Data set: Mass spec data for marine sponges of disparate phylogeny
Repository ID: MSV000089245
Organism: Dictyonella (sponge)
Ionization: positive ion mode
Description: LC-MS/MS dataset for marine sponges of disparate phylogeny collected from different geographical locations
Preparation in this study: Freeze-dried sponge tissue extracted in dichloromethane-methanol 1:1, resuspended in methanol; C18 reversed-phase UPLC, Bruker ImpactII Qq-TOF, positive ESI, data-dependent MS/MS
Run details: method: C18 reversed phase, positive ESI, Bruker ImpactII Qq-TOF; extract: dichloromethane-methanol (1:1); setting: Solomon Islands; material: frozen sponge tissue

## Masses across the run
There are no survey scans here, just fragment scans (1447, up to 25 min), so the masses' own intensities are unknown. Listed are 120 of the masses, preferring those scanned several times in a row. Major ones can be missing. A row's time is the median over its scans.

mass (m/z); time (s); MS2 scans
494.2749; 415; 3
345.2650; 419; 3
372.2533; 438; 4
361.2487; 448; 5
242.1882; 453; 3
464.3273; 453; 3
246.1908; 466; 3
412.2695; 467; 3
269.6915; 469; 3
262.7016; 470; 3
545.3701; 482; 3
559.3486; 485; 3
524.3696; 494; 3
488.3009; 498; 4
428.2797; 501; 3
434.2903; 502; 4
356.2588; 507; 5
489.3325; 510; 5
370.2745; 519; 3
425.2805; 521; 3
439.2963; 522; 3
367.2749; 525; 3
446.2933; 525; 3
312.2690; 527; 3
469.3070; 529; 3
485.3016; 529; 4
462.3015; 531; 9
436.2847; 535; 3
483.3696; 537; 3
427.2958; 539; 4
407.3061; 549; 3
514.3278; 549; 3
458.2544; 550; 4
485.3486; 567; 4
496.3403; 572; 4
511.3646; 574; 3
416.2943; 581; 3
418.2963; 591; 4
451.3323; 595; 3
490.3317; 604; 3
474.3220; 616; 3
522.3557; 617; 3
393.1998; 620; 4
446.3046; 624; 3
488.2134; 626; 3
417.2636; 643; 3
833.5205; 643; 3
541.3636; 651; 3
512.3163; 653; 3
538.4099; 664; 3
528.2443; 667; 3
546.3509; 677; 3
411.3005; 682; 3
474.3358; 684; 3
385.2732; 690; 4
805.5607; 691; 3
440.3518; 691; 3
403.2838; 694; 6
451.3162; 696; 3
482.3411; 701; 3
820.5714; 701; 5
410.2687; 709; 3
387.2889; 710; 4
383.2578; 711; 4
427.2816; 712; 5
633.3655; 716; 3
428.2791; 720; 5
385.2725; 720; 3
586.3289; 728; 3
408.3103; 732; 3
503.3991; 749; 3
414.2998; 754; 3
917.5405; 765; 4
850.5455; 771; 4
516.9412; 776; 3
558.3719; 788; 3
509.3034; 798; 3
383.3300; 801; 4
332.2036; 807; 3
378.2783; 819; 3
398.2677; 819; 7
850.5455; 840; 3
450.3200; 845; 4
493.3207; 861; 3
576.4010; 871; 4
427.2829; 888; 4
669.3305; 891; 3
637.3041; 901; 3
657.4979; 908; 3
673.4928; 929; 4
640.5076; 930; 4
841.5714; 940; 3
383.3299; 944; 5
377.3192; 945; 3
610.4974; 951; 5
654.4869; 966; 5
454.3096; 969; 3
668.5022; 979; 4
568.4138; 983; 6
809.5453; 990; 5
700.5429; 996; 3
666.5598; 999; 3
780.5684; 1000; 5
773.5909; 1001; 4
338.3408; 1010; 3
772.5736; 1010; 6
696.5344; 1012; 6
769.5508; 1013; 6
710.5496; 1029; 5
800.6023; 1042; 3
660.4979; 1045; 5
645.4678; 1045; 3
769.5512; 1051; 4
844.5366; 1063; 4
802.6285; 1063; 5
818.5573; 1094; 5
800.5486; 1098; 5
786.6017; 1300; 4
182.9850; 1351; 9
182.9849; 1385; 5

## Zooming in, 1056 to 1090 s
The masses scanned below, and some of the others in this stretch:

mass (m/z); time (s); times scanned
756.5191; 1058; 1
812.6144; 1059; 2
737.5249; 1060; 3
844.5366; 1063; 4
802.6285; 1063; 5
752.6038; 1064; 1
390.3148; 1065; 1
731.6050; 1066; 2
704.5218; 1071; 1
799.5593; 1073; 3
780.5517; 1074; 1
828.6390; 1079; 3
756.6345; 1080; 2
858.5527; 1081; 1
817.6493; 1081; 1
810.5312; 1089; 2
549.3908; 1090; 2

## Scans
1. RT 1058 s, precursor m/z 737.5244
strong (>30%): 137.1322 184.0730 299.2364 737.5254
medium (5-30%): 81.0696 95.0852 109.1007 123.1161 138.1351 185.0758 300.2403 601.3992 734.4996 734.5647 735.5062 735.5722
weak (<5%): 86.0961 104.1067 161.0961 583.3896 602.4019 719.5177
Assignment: Tentative formulas, best first: C48H69N2O4+, score 0.26. Low-mass fragments fit 109.1007 C8H13+, 95.0852 C7H11+, 81.0696 C6H9+.

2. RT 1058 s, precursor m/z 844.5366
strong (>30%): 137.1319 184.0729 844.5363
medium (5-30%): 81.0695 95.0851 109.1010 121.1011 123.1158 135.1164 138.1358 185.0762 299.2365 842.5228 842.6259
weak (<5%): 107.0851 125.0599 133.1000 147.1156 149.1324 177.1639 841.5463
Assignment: Low-mass fragments fit 135.1164 C10H15+, 121.1011 C9H13+, 109.1010 C8H13+, 95.0851 C7H11+, 81.0695 C6H9+.

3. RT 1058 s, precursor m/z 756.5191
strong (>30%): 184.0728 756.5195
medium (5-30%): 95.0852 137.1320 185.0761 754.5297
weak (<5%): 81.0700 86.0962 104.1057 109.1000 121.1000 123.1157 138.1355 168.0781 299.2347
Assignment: Tentative formulas, best first: C48H70NO6+, score 0.10. Low-mass fragments fit 95.0852 C7H11+.

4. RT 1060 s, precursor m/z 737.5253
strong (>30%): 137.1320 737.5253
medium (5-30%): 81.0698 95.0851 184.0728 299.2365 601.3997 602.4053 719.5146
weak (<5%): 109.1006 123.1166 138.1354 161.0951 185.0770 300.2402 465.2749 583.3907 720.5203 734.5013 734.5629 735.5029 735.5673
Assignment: Tentative formulas, best first: C48H69N2O4+, score 0.13. Mass differences fit H2O to 719.5146. Low-mass fragments fit 95.0851 C7H11+, 81.0698 C6H9+.

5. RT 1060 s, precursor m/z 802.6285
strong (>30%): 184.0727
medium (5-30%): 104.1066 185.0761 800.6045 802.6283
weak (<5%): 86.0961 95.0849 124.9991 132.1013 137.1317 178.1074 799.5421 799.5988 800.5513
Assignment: phosphatidylcholine; PC 37:1; C45H88NO8P; [M+H]+.
Peaks:
  104.1066: C5H14NO+
  132.1013: C6H14NO2+
  184.0727: C5H15NO4P+
  802.6283: precursor

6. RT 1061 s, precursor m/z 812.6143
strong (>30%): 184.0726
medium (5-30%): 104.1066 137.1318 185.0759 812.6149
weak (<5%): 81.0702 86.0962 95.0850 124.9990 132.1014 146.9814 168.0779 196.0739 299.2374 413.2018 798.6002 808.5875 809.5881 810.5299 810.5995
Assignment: Level 3: PC 38:3 | C46H86NO8P | [M+H]+.
Peaks:
  104.1066: C5H14NO+
  184.0726: C5H15NO4P+
  812.6149: precursor

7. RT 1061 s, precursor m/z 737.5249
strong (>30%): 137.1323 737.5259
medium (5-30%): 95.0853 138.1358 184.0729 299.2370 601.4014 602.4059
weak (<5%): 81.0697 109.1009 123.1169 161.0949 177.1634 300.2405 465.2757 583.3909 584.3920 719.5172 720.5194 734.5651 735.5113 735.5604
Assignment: Tentative formulas, best first: C48H69N2O4+, score 0.12. Mass differences fit H2O to 719.5172. Low-mass fragments fit 95.0853 C7H11+, 81.0697 C6H9+.

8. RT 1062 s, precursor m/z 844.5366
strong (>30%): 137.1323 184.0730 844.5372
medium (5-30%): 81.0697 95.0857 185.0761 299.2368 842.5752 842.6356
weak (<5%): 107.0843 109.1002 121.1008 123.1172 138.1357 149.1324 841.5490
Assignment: Low-mass fragments fit 95.0857 C7H11+, 81.0697 C6H9+.

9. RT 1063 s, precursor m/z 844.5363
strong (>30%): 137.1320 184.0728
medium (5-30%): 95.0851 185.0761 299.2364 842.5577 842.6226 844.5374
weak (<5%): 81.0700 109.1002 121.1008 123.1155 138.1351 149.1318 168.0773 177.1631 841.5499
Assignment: Low-mass fragments fit 95.0851 C7H11+.

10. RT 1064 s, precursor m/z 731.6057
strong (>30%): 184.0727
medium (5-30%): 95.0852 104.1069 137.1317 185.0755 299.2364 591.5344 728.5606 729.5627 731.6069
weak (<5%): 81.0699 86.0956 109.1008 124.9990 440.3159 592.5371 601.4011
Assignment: sphingomyelin; SM 36:1;O2; C41H83N2O6P; [M+H]+.
Peaks:
  95.0852: C7H11+
  104.1069: C5H14NO+
  184.0727: C5H15NO4P+
  299.2364: C21H31O+
  440.3159: C21H47NO6P+
  731.6069: precursor

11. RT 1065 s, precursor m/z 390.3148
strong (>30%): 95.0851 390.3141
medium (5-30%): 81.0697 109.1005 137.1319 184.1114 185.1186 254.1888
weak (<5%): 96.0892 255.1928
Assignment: Tentative formulas, best first: C28H40N+, score 0.90. If C28H40N+: fragments: 254.1888 C18H24N+, 184.1114 C13H14N+, 109.1005 C8H13+, 95.0851 C7H11+, 81.0697 C6H9+.

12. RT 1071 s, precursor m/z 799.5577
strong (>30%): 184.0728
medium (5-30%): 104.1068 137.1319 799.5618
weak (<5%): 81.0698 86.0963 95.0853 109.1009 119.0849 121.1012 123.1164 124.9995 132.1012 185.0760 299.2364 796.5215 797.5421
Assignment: Low-mass fragments fit 104.1068 C5H14NO+.

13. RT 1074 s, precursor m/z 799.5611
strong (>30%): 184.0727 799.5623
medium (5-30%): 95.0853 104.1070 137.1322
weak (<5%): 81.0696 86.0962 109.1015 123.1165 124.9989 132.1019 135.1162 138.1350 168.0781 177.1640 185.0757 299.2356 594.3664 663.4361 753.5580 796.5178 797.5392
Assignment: Low-mass fragments fit 104.1070 C5H14NO+, 95.0853 C7H11+.

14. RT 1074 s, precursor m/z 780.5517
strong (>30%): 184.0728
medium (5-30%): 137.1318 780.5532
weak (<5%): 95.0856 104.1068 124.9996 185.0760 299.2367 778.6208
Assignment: [M+H]+ of PC 36:5, C44H78NO8P (rule-based lipid annotation).
Peaks:
  95.0856: C7H11+
  184.0728: C5H15NO4P+
  780.5532: precursor

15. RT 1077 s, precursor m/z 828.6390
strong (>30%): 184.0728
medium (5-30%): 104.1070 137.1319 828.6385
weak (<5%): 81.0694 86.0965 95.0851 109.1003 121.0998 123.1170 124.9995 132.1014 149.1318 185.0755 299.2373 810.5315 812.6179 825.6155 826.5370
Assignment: Low-mass fragments fit 104.1070 C5H14NO+.

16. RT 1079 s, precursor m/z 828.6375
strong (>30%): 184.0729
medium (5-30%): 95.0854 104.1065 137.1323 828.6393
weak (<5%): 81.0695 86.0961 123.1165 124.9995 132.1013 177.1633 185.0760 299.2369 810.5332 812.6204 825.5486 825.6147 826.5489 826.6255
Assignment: Low-mass fragments fit 104.1065 C5H14NO+, 95.0854 C7H11+.

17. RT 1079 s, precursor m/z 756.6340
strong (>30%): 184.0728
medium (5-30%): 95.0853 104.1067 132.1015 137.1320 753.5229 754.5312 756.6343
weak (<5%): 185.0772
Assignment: Low-mass fragments fit 104.1067 C5H14NO+, 95.0853 C7H11+. Possible markers: 104.1067 (choline).

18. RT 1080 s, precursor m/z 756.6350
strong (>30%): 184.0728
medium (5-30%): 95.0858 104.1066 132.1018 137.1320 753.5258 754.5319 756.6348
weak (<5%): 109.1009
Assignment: Low-mass fragments fit 104.1066 C5H14NO+, 95.0858 C7H11+. Possible markers: 104.1066 (choline).

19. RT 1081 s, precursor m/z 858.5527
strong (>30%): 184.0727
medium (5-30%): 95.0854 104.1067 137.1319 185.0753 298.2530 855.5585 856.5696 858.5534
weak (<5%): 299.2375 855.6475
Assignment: Low-mass fragments fit 104.1067 C5H14NO+, 95.0854 C7H11+.

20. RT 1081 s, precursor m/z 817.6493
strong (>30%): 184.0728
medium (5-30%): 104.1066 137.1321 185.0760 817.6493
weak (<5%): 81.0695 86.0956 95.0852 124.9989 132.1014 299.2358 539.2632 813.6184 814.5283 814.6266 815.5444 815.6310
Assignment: Low-mass fragments fit 104.1066 C5H14NO+.

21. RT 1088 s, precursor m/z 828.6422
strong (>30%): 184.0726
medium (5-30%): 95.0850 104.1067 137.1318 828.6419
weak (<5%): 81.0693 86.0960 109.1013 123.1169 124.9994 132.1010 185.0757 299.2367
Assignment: Best ion formula, uncertain: C47H91NO8P+. This scan alone may not settle the call. Confidence 0.80.
Peaks:
  95.0850: C7H11+
  104.1067: C5H14NO+
  184.0726: C5H15NO4P+
  299.2367: C21H31O+
  828.6419: precursor

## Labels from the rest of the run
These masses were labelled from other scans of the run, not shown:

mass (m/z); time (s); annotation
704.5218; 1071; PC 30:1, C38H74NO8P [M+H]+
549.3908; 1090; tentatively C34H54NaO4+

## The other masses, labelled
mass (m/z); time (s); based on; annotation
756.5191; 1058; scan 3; not assigned
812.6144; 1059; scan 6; PC 38:3, C46H86NO8P [M+H]+
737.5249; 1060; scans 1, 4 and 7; not assigned
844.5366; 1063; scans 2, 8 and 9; not assigned
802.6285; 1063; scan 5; PC 37:1, C45H88NO8P [M+H]+
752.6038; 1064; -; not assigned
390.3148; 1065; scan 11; not assigned
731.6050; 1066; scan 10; SM 36:1;O2, C41H83N2O6P [M+H]+
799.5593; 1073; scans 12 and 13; not assigned
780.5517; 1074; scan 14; PC 36:5, C44H78NO8P [M+H]+
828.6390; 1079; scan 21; tentatively C47H91NO8P+
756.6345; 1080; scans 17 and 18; not assigned
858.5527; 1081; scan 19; not assigned
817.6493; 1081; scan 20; not assigned
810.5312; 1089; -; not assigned